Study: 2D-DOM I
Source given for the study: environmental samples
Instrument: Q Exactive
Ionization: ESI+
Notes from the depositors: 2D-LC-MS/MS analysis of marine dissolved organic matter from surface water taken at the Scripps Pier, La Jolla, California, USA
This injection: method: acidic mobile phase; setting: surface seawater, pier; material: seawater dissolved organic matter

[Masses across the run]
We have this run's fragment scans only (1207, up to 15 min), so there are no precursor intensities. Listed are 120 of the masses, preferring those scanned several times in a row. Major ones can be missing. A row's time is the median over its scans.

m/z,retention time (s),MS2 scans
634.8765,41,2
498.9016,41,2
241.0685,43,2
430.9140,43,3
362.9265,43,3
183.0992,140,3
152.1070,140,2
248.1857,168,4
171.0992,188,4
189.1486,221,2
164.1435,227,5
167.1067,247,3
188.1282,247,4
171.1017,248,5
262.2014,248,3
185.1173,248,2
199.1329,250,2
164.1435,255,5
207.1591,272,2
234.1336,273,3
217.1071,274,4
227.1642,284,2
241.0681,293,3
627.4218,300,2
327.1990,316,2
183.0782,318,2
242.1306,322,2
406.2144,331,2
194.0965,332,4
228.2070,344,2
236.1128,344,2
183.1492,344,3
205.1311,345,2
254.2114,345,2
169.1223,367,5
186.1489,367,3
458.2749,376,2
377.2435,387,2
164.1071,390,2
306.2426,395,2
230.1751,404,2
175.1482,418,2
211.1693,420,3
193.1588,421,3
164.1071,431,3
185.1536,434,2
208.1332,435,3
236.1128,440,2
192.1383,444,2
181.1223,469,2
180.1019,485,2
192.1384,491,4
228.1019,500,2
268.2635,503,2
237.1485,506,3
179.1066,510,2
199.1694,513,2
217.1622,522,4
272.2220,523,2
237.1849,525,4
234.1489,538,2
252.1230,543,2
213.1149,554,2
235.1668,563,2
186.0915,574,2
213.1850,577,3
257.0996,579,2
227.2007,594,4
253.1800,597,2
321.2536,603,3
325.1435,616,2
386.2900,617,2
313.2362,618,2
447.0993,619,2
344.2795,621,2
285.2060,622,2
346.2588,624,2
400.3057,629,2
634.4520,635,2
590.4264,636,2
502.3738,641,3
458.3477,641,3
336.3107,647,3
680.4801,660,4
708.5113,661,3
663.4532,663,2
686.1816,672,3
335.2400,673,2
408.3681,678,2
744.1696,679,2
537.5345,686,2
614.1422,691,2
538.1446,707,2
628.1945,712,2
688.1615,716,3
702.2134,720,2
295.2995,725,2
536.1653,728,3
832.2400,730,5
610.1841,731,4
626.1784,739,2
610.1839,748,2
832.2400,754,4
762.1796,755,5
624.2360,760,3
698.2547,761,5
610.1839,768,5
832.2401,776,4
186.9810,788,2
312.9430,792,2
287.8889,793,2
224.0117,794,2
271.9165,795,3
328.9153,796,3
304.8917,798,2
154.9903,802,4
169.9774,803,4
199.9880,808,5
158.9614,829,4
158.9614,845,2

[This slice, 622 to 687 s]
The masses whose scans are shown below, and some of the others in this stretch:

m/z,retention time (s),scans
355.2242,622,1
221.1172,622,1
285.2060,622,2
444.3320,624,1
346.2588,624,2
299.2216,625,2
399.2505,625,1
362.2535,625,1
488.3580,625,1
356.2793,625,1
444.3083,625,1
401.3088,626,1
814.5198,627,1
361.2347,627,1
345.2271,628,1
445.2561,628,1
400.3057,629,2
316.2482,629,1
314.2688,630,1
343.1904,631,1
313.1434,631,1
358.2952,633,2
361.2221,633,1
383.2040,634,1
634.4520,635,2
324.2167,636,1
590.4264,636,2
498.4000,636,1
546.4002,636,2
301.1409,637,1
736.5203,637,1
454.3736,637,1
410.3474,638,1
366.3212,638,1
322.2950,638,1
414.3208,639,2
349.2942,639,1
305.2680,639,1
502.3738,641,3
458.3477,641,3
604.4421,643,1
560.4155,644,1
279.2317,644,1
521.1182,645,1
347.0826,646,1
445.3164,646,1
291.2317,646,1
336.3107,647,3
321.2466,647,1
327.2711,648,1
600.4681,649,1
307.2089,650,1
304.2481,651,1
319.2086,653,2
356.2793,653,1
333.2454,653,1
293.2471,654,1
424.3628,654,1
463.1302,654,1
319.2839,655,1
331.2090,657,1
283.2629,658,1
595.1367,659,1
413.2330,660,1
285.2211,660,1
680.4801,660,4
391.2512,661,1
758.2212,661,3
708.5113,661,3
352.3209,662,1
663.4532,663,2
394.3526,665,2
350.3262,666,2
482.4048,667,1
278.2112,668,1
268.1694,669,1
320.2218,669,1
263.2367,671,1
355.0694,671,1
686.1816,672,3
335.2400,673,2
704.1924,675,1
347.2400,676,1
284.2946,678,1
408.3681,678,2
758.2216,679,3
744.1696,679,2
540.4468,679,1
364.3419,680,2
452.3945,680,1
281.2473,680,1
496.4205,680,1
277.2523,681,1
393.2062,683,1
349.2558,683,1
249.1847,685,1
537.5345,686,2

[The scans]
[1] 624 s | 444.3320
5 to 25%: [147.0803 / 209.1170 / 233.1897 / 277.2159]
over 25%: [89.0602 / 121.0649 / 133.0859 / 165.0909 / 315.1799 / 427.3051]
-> [M+NH4]+ of C24H42O6, probably CC(C)(C)CC(C)(C)c1ccc(OCCOCCOCCOCCOCCO)cc1. Confidence 0.76. Class: Benzene and substituted derivatives.
Peak formulas, by exact mass: 427.3051 C24H43O6+ loss of NH3; 315.1799 C16H27O6+ from *c1ccc(OCCOCCOCCOCCOCCO)cc1; 233.1897 C16H25O+ from *CCOc1ccc(C(C)(C)CC(C)(C)C)cc1; 209.1170 C12H17O3+; 165.0909 C10H13O2+; 147.0803 C10H11O+; 121.0649 C8H9O+
Structure candidates for C24H42O6 [M+NH4]+, most likely first: CC(C)(C)CC(C)(C)c1ccc(OCCOCCOCCOCCOCCO)cc1, p=0.76; none of these, p=0.24

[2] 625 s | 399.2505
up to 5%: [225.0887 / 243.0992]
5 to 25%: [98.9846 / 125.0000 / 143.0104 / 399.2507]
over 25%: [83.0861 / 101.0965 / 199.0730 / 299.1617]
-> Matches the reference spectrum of Tri(butoxyethyl)phosphate. Formula C18H39O7P, ion [M+H]+, structure CCCCOCCOP(=O)(OCCOCCCC)OCCOCCCC.
Peak formulas, by exact mass: 399.2507 C18H40O7P+ (precursor); 299.1617 C12H28O6P+ from *OP(=O)(OCCOCCCC)OCCOCCCC; 243.0992 C8H20O6P+ loss of C10H20O; 225.0887 C8H18O5P+ loss of C10H22O2; 199.0730 C6H16O5P+; 143.0104 C2H8O5P+; 125.0000 C2H6O4P+; 101.0965 C6H13O+ from *CCOCCCC; 98.9846 H4O4P+; 83.0861 C6H11+

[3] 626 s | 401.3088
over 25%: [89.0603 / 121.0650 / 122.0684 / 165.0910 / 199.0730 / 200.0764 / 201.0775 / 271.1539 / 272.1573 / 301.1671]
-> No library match. Formula: undetermined. Small ions: 121.0650 C8H9O+, 89.0603 C4H9O2+. Commonly read as 89.0603 (polyethylene glycol unit), though other structures fit.

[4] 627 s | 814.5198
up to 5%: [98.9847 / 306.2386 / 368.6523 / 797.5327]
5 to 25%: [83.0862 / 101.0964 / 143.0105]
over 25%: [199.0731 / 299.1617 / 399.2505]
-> Appears at about the same time as scan 2, and the two masses fit one molecule, C18H39O7P, as [M+H]+ there and [2M+NH4]+ here. [2M+NH4]+ of C18H39O7P, probably Tri(butoxyethyl)phosphate, CCCCOCCOP(=O)(OCCOCCCC)OCCOCCCC. Confidence 0.85. Class: Organic phosphoric acids and derivatives. This ion alone may not settle the call.
Peak formulas, by exact mass: 399.2505 C18H40O7P+; 299.1617 C12H28O6P+ from *OP(=O)(OCCOCCCC)OCCOCCCC; 199.0731 C6H16O5P+; 143.0105 C2H8O5P+; 101.0964 C6H13O+ from *CCOCCCC; 83.0862 C6H11+

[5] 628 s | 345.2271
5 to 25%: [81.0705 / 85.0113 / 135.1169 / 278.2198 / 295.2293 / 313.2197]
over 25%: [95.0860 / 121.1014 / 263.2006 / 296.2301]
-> Best ion formula, uncertain: C18H33O6+. This ion alone may not settle the call. Confidence 0.89.
Peak formulas, by exact mass: 263.2006 C17H27O2+; 135.1169 C10H15+; 121.1014 C9H13+; 95.0860 C7H11+; 81.0705 C6H9+

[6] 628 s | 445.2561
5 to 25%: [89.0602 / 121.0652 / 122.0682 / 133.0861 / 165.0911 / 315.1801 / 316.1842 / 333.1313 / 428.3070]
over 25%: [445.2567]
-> Ion C24H38NaO6+, likely [M+Na]+ of C24H38O6; structure open. Confidence 0.74.
Peak formulas, by exact mass: 445.2567 C24H38NaO6+ (precursor); 333.1313 C16H22NaO6+ loss of C8H16; 315.1801 C16H27O6+ loss of C8H11Na; 165.0911 C10H13O2+; 121.0652 C8H9O+

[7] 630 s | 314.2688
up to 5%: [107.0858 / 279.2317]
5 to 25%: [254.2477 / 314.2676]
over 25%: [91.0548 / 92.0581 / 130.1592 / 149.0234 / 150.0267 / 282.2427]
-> Ion C18H36NO3+, likely [M+H]+ of C18H35NO3; structure open. This scan alone may not settle the call. Confidence 0.78.
Peak formulas, by exact mass: 314.2676 C18H36NO3+ (precursor); 282.2427 C17H32NO2+ loss of CH4O; 254.2477 C16H32NO+ loss of C2H4O2; 130.1592 C8H20N+ loss of C10H16O3; 91.0548 C7H7+

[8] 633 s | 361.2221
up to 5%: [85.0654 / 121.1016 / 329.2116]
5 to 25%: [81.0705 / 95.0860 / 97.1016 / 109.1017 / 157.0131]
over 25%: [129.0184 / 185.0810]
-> Tributyl citrate, CCCCOC(=O)CC(O)(CC(=O)OCCCC)C(=O)OCCCC or a close isomer (C18H32O7, [M+H]+). Confidence 0.96. Class: Carboxylic acids and derivatives.
Peak formulas, by exact mass: 185.0810 C9H13O4+ loss of C9H20O3; 157.0131 C6H5O5+; 129.0184 C5H5O4+; 121.1016 C9H13+; 109.1017 C8H13+; 97.1016 C7H13+; 95.0860 C7H11+; 85.0654 C5H9O+; 81.0705 C6H9+
Structure candidates for C18H32O7 [M+H]+, most likely first: Tributyl citrate, CCCCOC(=O)CC(O)(CC(=O)OCCCC)C(=O)OCCCC, p=0.28; tris(2-methylpropyl) 2-hydroxypropane-1,2,3-tricarboxylate, CC(C)COC(=O)CC(O)(CC(=O)OCC(C)C)C(=O)OCC(C)C, p=0.04; none of these, p=0.68

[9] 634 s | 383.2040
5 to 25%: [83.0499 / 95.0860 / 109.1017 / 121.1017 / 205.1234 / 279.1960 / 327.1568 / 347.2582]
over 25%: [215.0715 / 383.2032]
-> Appears at about the same time as scan 8, and together they fit one molecule, C18H32O7, as [M+H]+ there and [M+Na]+ here. So this ion is probably C18H32NaO7+.
Peak formulas, by exact mass: 383.2032 C18H32NaO7+ (precursor); 279.1960 C17H27O3+; 205.1234 C13H17O2+; 121.1017 C9H13+; 109.1017 C8H13+; 95.0860 C7H11+; 83.0499 C5H7O+

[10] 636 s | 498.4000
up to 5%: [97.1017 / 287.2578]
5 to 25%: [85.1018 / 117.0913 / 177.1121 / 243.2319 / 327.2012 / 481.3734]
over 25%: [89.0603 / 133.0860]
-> Tentatively CCCCCCCCCCCOCCOCCOCCOCCOCCOCCOCCO or a related isomer (C25H52O8, [M+NH4]+). Confidence 0.56. Class: Organooxygen compounds.
Peak formulas, by exact mass: 481.3734 C25H53O8+ loss of NH3; 327.2012 C14H31O8+ loss of C11H25N; 243.2319 C15H31O2+; 177.1121 C8H17O4+; 133.0860 C6H13O3+; 117.0913 C6H13O2+; 89.0603 C4H9O2+; 85.1018 C6H13+

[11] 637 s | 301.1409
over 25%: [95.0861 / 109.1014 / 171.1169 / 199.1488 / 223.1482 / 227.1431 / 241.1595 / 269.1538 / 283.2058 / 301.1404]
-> Ion C16H22NaO4+, likely [M+Na]+ of C16H22O4; structure open. Confidence 0.87.
Peak formulas, by exact mass: 301.1404 C16H22NaO4+ (precursor); 227.1431 C16H19O+; 199.1488 C15H19+ loss of CH3NaO4; 171.1169 C13H15+ loss of C3H7NaO4; 109.1014 C8H13+ loss of C8H9NaO4; 95.0861 C7H11+

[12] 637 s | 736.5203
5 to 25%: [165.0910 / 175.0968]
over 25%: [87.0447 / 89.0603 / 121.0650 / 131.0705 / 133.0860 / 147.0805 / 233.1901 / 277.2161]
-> Ion C38H74NO12+, likely [M+NH4]+ of C38H70O12; structure open. Confidence 0.88.
Peak formulas, by exact mass: 277.2161 C18H29O2+; 233.1901 C16H25O+; 175.0968 C8H15O4+; 165.0910 C10H13O2+; 147.0805 C10H11O+; 133.0860 C6H13O3+; 131.0705 C6H11O3+; 121.0650 C8H9O+; 89.0603 C4H9O2+; 87.0447 C4H7O2+
Structure candidates for C38H70O12 [M+NH4]+, most likely first: CCCCCCCCCc1ccc(OCCOCCOCCOCCOCCOCCOCCOCCOCCOCCOCCOC)cc1, p=0.18; none of these, p=0.82

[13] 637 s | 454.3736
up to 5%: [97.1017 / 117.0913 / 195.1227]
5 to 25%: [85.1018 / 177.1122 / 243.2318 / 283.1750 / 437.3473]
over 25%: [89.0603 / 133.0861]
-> Tentatively CCCCCCCCCCCOCCOCCOCCOCCOCCOCCO or a related isomer (C23H48O7, [M+NH4]+). Confidence 0.66. Class: Organooxygen compounds.
Peak formulas, by exact mass: 437.3473 C23H49O7+ loss of NH3; 283.1750 C12H27O7+ loss of C11H25N; 243.2318 C15H31O2+; 177.1122 C8H17O4+; 133.0861 C6H13O3+; 89.0603 C4H9O2+; 85.1018 C6H13+

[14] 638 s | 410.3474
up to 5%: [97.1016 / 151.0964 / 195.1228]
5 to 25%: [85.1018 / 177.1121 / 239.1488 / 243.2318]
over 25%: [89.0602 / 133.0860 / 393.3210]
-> Tentatively 2-[2-[2-[2-(2-undecoxyethoxy)ethoxy]ethoxy]ethoxy]ethanol, CCCCCCCCCCCOCCOCCOCCOCCOCCO or a related isomer (C21H44O6, [M+NH4]+). Confidence 0.66.
Peak formulas, by exact mass: 393.3210 C21H45O6+ loss of NH3; 239.1488 C10H23O6+ loss of C11H25N; 151.0964 C6H15O4+; 85.1018 C6H13+

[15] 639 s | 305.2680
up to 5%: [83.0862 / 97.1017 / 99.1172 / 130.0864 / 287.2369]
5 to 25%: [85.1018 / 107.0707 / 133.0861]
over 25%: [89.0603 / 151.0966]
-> Likely 2-[2-(2-undecoxyethoxy)ethoxy]ethanol, CCCCCCCCCCCOCCOCCOCCO or a close isomer (C17H36O4, [M+H]+). Confidence 0.71. Class: Organooxygen compounds.
Peak formulas, by exact mass: 151.0966 C6H15O4+ loss of C11H22; 107.0707 C4H11O3+ loss of C13H26O; 85.1018 C6H13+

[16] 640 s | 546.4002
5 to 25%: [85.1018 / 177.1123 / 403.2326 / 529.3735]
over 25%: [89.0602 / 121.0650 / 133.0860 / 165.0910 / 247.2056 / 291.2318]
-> Tentatively CCCCCCCCCc1ccc(OCCOCCOCCOCCOCCOCCOCCO)cc1 or a related isomer (C29H52O8, [M+NH4]+). Confidence 0.52. Class: Benzene and substituted derivatives.
Peak formulas, by exact mass: 529.3735 C29H53O8+ loss of NH3; 403.2326 C20H35O8+ loss of C9H21N; 291.2318 C19H31O2+; 247.2056 C17H27O+; 165.0910 C10H13O2+; 121.0650 C8H9O+; 85.1018 C6H13+
Structure candidates for C29H52O8 [M+NH4]+, most likely first: CCCCCCCCCc1ccc(OCCOCCOCCOCCOCCOCCOCCO)cc1, p=0.22; CCCCCCC(C)(C)c1ccc(OCCOCCOCCOCCOCCOCCOCCO)cc1, p=0.18; none of these, p=0.60

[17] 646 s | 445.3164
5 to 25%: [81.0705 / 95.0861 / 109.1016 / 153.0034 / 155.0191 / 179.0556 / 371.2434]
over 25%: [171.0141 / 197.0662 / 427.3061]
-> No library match. Formula: undetermined. Mass differences fit H2O to 427.3061. Small ions: 109.1016 C8H13+, 95.0861 C7H11+, 81.0705 C6H9+.

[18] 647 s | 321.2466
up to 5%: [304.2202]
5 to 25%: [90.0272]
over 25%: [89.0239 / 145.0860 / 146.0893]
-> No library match. Formula candidates: C17H37O3S+ 0.17. Small ions: 89.0239 C3H5O3+.

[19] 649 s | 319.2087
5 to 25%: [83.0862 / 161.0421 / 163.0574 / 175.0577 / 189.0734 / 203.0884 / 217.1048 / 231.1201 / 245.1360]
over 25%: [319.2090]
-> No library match. Formula candidates: C20H31OS+ 0.24. Small ions: 83.0862 C6H11+.

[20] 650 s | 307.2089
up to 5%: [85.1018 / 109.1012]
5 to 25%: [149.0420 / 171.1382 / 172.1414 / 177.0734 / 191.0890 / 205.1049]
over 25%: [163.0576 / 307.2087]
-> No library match. Formula candidates: C19H31OS+ 0.33. Small ions: 109.1012 C8H13+, 85.1018 C6H13+.

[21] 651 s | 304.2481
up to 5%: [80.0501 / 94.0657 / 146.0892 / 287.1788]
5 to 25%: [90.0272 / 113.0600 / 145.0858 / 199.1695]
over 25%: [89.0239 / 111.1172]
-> Best ion formula, uncertain: C16H34NO4+. The call may need more than this one scan. Confidence 0.72.
Peak formulas, by exact mass: 199.1695 C12H23O2+ loss of C4H11NO2; 145.0858 C7H13O3+ loss of C9H21NO; 113.0600 C6H9O2+; 111.1172 C8H15+ loss of C8H19NO4; 89.0239 C3H5O3+

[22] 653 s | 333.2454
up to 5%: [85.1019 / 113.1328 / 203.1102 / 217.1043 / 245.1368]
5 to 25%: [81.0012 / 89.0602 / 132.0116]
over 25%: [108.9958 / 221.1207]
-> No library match. Formula candidates: C18H37O3S+ 0.73. The first would be C18H36O3S as [M+H]+. Under C18H37O3S+: peaks explained: 221.1207 C10H21O3S+, 203.1102 C10H19O2S+, 108.9958 C2H5O3S+, 85.1019 C6H13+, 81.0012 CH5O2S+.

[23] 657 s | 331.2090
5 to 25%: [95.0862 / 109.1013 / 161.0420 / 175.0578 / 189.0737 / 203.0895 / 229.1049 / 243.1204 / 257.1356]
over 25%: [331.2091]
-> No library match. Formula candidates: C21H31OS+ 0.30; C15H32NaO6+ 0.09. Small ions: 109.1013 C8H13+, 95.0862 C7H11+.

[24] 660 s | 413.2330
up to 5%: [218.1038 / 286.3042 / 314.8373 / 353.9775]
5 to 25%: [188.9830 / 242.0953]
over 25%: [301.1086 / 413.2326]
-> Ion C20H38NaO5S+, likely [M+Na]+ of C20H38O5S; structure open. Confidence 0.71.
Peak formulas, by exact mass: 413.2326 C20H38NaO5S+ (precursor); 301.1086 C12H22NaO5S+ loss of C8H16; 188.9830 C4H6NaO5S+
Structure candidates for C20H38O5S [M+Na]+, most likely first: CCCCC(CC)COC(=O)CS(=O)CC(=O)OCC(CC)CCCC (in silico), p=0.11; none of these, p=0.89

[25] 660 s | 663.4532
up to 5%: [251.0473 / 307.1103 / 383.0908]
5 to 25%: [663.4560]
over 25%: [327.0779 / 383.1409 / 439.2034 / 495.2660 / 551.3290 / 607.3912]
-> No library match. Formula candidates: C42H64O4P+ 0.68. The first would be C42H63O4P as [M+H]+. Under C42H64O4P+: fragments: 607.3912 C38H56O4P+, 551.3290 C34H48O4P+, 495.2660 C30H40O4P+, 439.2034 C26H32O4P+, 383.1409 C22H24O4P+, 327.0779 C18H16O4P+. Mass differences fit C4H8 to 607.3912.

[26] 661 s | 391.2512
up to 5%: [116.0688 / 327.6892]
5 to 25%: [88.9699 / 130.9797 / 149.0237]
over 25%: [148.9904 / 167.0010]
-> Elutes with scan 24, and together they fit one molecule, C20H38O5S, as [M+Na]+ there and [M+H]+ here. The ion is then C20H39O5S+.
Peak formulas, by exact mass: 167.0010 C4H7O5S+; 148.9904 C4H5O4S+; 130.9797 C4H3O3S+; 88.9699 C2HO2S+
Structure candidates for C20H38O5S [M+H]+, most likely first: CCCCC(CC)COC(=O)CS(=O)CC(=O)OCC(CC)CCCC (in silico), p=0.13; bis(2-ethylhexyl) 2-hydroxysulfanylbutanedioate, CCCCC(CC)COC(=O)CC(SO)C(=O)OCC(CC)CCCC, p=0.04; none of these, p=0.83

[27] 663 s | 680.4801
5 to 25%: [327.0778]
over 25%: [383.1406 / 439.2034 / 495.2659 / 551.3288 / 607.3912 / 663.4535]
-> [M+NH4]+ of C42H63O4P, probably Tris(2,4-di-tert-butylphenyl)phosphate, CC(C)(C)c1ccc(OP(=O)(Oc2ccc(C(C)(C)C)cc2C(C)(C)C)Oc2ccc(C(C)(C)C)cc2C(C)(C)C)c(C(C)(C)C)c1. Confidence 0.84. Class: Organic phosphoric acids and derivatives.
Peak formulas, by exact mass: 663.4535 C42H64O4P+ loss of NH3; 607.3912 C38H56O4P+ loss of C4H11N; 551.3288 C34H48O4P+ loss of C8H19N; 495.2659 C30H40O4P+ loss of C12H27N; 439.2034 C26H32O4P+; 383.1406 C22H24O4P+; 327.0778 C18H16O4P+
Structure candidates for C42H63O4P [M+NH4]+, most likely first: Tris(2,4-di-tert-butylphenyl)phosphate, CC(C)(C)c1ccc(OP(=O)(Oc2ccc(C(C)(C)C)cc2C(C)(C)C)Oc2ccc(C(C)(C)C)cc2C(C)(C)C)c(C(C)(C)C)c1, p=0.84; none of these, p=0.16

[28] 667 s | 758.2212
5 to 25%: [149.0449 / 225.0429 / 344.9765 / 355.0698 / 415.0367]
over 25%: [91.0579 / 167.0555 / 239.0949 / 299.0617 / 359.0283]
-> Reads as siloxane background ion. Confidence 0.95.

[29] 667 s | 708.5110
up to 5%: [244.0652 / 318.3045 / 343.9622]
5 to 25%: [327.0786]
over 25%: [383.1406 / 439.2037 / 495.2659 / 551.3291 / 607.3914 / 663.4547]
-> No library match. Formula candidates: C44H71NO4P+ 0.11. Mass differences fit C2H7N to 663.4547.

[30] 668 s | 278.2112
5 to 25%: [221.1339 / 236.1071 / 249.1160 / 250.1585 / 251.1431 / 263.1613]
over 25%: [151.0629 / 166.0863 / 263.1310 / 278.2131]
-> Tentatively 2-Ethylhexyl 4-(dimethylamino)benzoate, CCCCC(CC)COC(=O)c1ccc(N(C)C)cc1 or a related isomer (C17H27NO2, [M+H]+). Confidence 0.60. Class: Benzene and substituted derivatives.
Peak formulas, by exact mass: 278.2131 C17H28NO2+ (precursor); 166.0863 C9H12NO2+ loss of C8H16; 151.0629 C8H9NO2+•
Structure candidates for C17H27NO2 [M+H]+, most likely first: 2-Ethylhexyl 4-(dimethylamino)benzoate, CCCCC(CC)COC(=O)c1ccc(N(C)C)cc1, p=0.39; Terbucarb, CNC(=O)Oc1c(C(C)(C)C)cc(C)cc1C(C)(C)C, p=0.18; none of these, p=0.43

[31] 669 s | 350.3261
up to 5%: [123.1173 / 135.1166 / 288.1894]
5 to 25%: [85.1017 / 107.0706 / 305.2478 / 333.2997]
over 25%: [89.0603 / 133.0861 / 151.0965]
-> Tentatively 2-[2-(2-tridecoxyethoxy)ethoxy]ethanol, CCCCCCCCCCCCCOCCOCCOCCO or a related isomer (C19H40O4, [M+NH4]+). Confidence 0.55. Class: Organooxygen compounds.
Peak formulas, by exact mass: 333.2997 C19H41O4+ loss of NH3; 151.0965 C6H15O4+ loss of C13H29N; 135.1166 C10H15+; 123.1173 C9H15+; 107.0706 C4H11O3+; 85.1017 C6H13+

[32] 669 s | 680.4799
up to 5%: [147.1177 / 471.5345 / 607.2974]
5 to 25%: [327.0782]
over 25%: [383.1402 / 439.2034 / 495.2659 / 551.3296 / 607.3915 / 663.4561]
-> [M+NH4]+ of C42H63O4P, probably Tris(2,4-di-tert-butylphenyl)phosphate, CC(C)(C)c1ccc(OP(=O)(Oc2ccc(C(C)(C)C)cc2C(C)(C)C)Oc2ccc(C(C)(C)C)cc2C(C)(C)C)c(C(C)(C)C)c1. Confidence 0.84. Class: Organic phosphoric acids and derivatives.
Peak formulas, by exact mass: 663.4561 C42H64O4P+ loss of NH3; 607.3915 C38H56O4P+ loss of C4H11N; 551.3296 C34H48O4P+ loss of C8H19N; 495.2659 C30H40O4P+ loss of C12H27N; 439.2034 C26H32O4P+; 327.0782 C18H16O4P+
Structure candidates for C42H63O4P [M+NH4]+, most likely first: Tris(2,4-di-tert-butylphenyl)phosphate, CC(C)(C)c1ccc(OP(=O)(Oc2ccc(C(C)(C)C)cc2C(C)(C)C)Oc2ccc(C(C)(C)C)cc2C(C)(C)C)c(C(C)(C)C)c1, p=0.84; none of these, p=0.16

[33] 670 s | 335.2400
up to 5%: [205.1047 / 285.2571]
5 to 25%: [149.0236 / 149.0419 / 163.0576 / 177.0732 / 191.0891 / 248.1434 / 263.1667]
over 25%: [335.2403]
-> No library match. Formula: undetermined.

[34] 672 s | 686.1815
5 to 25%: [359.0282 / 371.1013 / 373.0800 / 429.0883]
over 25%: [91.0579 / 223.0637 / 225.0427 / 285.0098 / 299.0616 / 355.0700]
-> Reads as siloxane background ion. Confidence 0.95.

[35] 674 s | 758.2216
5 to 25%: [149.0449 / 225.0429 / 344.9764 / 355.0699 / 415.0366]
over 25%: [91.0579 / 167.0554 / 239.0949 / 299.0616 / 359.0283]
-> Reads as siloxane background ion. Confidence 0.95.

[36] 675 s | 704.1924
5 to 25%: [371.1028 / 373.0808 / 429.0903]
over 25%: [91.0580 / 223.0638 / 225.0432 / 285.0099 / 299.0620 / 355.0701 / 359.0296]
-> Reads as siloxane background ion. Confidence 0.95.

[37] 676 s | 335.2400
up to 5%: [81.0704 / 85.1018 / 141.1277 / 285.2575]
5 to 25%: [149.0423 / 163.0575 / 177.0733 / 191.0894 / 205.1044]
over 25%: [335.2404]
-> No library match. Formula candidates: C21H35OS+ 0.81. Under C21H35OS+: peaks explained: 285.2575 C21H33+, 205.1044 C13H17S+, 191.0894 C12H15S+, 177.0733 C11H13S+, 163.0575 C10H11S+, 149.0423 C9H9S+, 141.1277 C9H17O+, 85.1018 C6H13+, 81.0704 C6H9+.

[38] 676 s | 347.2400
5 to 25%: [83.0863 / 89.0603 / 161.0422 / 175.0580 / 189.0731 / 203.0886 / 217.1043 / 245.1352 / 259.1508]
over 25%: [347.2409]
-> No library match. Formula: undetermined. Small ions: 89.0603 C4H9O2+, 83.0863 C6H11+. Commonly read as 89.0603 (polyethylene glycol unit), though other structures fit.

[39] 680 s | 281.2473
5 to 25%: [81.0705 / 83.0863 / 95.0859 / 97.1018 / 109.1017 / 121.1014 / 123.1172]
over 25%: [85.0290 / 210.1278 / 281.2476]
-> Composition C18H33O2+; not identified further. Confidence 0.99.
Peak formulas, by exact mass: 281.2476 C18H33O2+ (precursor); 123.1172 C9H15+ loss of C9H18O2; 121.1014 C9H13+ loss of C9H20O2; 109.1017 C8H13+ loss of C10H20O2; 97.1018 C7H13+ loss of C11H20O2; 95.0859 C7H11+ loss of C11H22O2; 85.0290 C4H5O2+ loss of C14H28; 83.0863 C6H11+ loss of C12H22O2; 81.0705 C6H9+

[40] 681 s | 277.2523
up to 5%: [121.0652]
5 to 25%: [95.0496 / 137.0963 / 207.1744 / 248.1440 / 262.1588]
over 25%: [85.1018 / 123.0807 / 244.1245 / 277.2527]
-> Composition C19H33O+; not identified further. Confidence 0.99.
Peak formulas, by exact mass: 277.2527 C19H33O+ (precursor); 207.1744 C14H23O+ loss of C5H10; 137.0963 C9H13O+ loss of C10H20; 123.0807 C8H11O+ loss of C11H22; 121.0652 C8H9O+ loss of C11H24; 95.0496 C6H7O+ loss of C13H26; 85.1018 C6H13+ loss of C13H20O

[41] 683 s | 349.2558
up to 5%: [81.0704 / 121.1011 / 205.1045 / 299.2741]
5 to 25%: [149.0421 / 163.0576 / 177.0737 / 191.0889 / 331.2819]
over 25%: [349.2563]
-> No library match. Formula: undetermined. Small ions: 121.1011 C9H13+, 81.0704 C6H9+.

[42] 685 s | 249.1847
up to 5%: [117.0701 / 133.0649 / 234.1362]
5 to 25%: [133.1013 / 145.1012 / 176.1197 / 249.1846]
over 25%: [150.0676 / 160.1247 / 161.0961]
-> Composition C16H25O2+; not identified further. Possibly formed in the source. Confidence 0.96.
Peak formulas, by exact mass: 249.1846 C16H25O2+ (precursor); 176.1197 C12H16O+•; 161.0961 C11H13O+ loss of C5H12O; 160.1247 C12H16+•; 150.0676 C9H10O2+•; 145.1012 C11H13+ loss of C5H12O2; 133.1013 C10H13+ loss of C6H12O2; 117.0701 C9H9+ loss of C7H16O2

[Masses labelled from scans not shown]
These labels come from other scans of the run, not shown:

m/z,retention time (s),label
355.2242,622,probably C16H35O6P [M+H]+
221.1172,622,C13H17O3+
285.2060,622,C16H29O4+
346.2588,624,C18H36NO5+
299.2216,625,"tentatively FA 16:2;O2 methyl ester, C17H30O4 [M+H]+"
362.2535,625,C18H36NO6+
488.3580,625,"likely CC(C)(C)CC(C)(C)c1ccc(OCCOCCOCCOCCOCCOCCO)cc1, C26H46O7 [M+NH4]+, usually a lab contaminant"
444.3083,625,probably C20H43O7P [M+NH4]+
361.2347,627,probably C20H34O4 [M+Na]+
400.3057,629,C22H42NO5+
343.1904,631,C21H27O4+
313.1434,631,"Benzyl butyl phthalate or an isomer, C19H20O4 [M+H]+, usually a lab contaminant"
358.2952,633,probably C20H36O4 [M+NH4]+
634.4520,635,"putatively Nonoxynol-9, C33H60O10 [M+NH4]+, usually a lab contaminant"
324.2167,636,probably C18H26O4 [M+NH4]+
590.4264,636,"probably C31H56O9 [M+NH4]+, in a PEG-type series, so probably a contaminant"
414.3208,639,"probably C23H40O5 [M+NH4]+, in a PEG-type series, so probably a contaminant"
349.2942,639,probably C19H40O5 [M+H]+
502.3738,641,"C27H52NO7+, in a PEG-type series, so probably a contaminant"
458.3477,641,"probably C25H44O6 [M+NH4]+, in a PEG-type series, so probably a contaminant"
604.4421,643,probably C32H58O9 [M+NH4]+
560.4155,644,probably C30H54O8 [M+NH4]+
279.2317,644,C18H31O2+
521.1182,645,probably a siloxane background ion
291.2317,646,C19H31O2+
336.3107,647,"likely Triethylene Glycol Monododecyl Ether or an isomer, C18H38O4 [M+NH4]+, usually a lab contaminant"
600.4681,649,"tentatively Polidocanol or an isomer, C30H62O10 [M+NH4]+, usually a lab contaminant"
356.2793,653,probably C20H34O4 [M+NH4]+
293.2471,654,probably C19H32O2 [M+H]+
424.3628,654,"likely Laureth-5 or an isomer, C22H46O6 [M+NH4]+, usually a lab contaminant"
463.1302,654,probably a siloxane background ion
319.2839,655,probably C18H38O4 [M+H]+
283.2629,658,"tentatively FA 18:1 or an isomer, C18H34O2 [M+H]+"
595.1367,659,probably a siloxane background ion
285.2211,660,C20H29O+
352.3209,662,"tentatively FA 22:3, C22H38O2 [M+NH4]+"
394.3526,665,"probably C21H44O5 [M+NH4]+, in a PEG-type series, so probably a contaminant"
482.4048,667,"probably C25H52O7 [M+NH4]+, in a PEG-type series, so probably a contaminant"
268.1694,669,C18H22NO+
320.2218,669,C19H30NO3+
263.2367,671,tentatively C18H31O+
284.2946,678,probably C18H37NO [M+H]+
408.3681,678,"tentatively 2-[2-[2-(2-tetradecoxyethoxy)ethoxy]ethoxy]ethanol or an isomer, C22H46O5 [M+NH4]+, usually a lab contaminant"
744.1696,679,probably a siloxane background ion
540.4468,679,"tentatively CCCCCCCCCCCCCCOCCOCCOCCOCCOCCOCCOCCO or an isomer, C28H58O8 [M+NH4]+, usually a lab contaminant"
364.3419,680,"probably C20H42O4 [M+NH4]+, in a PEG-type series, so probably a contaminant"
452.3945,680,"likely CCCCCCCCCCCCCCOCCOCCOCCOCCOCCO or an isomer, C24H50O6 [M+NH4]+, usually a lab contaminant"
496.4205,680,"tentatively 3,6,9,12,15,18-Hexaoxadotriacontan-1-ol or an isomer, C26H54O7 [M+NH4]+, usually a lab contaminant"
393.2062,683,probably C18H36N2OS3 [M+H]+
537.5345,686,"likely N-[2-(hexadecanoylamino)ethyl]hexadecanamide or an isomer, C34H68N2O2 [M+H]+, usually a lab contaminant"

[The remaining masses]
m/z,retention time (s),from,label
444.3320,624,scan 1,"likely CC(C)(C)CC(C)(C)c1ccc(OCCOCCOCCOCCOCCO)cc1, C24H42O6 [M+NH4]+, usually a lab contaminant"
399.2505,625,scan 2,"putatively Tri(butoxyethyl)phosphate, C18H39O7P [M+H]+, usually a lab contaminant"
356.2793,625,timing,probably [M+NH4]+ of the molecule that gives 361.2347 (C20H34O4)
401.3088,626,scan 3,unassigned
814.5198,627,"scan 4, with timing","probably [2M+NH4]+ of the molecule that gives 399.2505 (putatively Tri(butoxyethyl)phosphate), usually a lab contaminant"
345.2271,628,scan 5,tentatively C18H33O6+
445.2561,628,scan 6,probably C24H38O6 [M+Na]+
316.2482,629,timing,probably [M+NH4]+ of the molecule that gives 299.2216 (tentatively FA 16:2;O2 methyl ester)
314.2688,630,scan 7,probably C18H35NO3 [M+H]+
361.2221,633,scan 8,"Tributyl citrate or an isomer, C18H32O7 [M+H]+, usually a lab contaminant"
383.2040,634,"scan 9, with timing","probably [M+Na]+ of the molecule that gives 361.2221 (Tributyl citrate or an isomer), usually a lab contaminant"
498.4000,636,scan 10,"tentatively CCCCCCCCCCCOCCOCCOCCOCCOCCOCCOCCO or an isomer, C25H52O8 [M+NH4]+, usually a lab contaminant"
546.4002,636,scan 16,"tentatively CCCCCCCCCc1ccc(OCCOCCOCCOCCOCCOCCOCCO)cc1 or an isomer, C29H52O8 [M+NH4]+, usually a lab contaminant"
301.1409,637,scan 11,probably C16H22O4 [M+Na]+
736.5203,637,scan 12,probably C38H70O12 [M+NH4]+
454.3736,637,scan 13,"tentatively CCCCCCCCCCCOCCOCCOCCOCCOCCOCCO or an isomer, C23H48O7 [M+NH4]+, usually a lab contaminant"
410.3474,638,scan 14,"tentatively 2-[2-[2-[2-(2-undecoxyethoxy)ethoxy]ethoxy]ethoxy]ethanol or an isomer, C21H44O6 [M+NH4]+, usually a lab contaminant"
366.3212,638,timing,probably [M+NH4]+ of the molecule that gives 349.2942 (C19H40O5)
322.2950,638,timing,"probably [M+NH4]+ of the molecule that gives 305.2680 (likely 2-[2-(2-undecoxyethoxy)ethoxy]ethanol or an isomer), usually a lab contaminant"
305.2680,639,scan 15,"likely 2-[2-(2-undecoxyethoxy)ethoxy]ethanol or an isomer, C17H36O4 [M+H]+, usually a lab contaminant"
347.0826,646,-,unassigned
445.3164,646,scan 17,unassigned
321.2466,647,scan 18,unassigned
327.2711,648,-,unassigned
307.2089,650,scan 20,unassigned
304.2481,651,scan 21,tentatively C16H34NO4+
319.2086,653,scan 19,unassigned
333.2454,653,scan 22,unassigned
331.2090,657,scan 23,unassigned
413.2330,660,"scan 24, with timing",probably [M+Na]+ of the molecule that gives 391.2512 (C20H38O5S)
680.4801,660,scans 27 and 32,"likely Tris(2,4-di-tert-butylphenyl)phosphate, C42H63O4P [M+NH4]+, usually a lab contaminant"
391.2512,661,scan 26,probably C20H38O5S [M+H]+
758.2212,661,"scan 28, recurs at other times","probably a siloxane background ion (perhaps background, or a peak's tail)"
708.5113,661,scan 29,unassigned
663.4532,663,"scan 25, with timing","probably [M+H]+ of the molecule that gives 680.4801 (likely Tris(2,4-di-tert-butylphenyl)phosphate), usually a lab contaminant"
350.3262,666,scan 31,"tentatively 2-[2-(2-tridecoxyethoxy)ethoxy]ethanol or an isomer, C19H40O4 [M+NH4]+, usually a lab contaminant"
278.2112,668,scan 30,"tentatively 2-Ethylhexyl 4-(dimethylamino)benzoate or an isomer, C17H27NO2 [M+H]+"
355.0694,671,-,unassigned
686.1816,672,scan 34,probably a siloxane background ion
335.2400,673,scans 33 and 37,unassigned
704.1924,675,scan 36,probably a siloxane background ion
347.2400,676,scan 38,unassigned
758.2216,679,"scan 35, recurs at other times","probably a siloxane background ion (perhaps background, or a peak's tail)"
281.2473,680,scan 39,C18H33O2+
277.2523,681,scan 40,C19H33O+
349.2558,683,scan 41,unassigned
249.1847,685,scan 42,C16H25O2+

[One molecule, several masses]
- At 625 s, 2 masses probably come from one molecule, tentatively FA 16:2;O2 methyl ester (C17H30O4): 299.2216 [M+H]+ and 316.2482 [M+NH4]+.
- At 625 s, 2 masses probably come from one molecule, putatively Tri(butoxyethyl)phosphate (C18H39O7P), usually a lab contaminant: 399.2505 [M+H]+ and 814.5198 [2M+NH4]+.
- At 627 s, 2 masses probably come from one molecule, C20H34O4: 361.2347 [M+Na]+ and 356.2793 [M+NH4]+.
- At 633 s, 2 masses probably come from one molecule, Tributyl citrate or an isomer (C18H32O7), usually a lab contaminant: 361.2221 [M+H]+ and 383.2040 [M+Na]+.
- At 639 s, 2 masses probably come from one molecule, C19H40O5: 349.2942 [M+H]+ and 366.3212 [M+NH4]+.
- At 639 s, 2 masses probably come from one molecule, likely 2-[2-(2-undecoxyethoxy)ethoxy]ethanol or an isomer (C17H36O4), usually a lab contaminant: 305.2680 [M+H]+ and 322.2950 [M+NH4]+.
- At 660 s, 2 masses probably come from one molecule, likely Tris(2,4-di-tert-butylphenyl)phosphate (C42H63O4P), usually a lab contaminant: 680.4801 [M+NH4]+ and 663.4532 [M+H]+.
- At 661 s, 2 masses probably come from one molecule, C20H38O5S: 391.2512 [M+H]+ and 413.2330 [M+Na]+.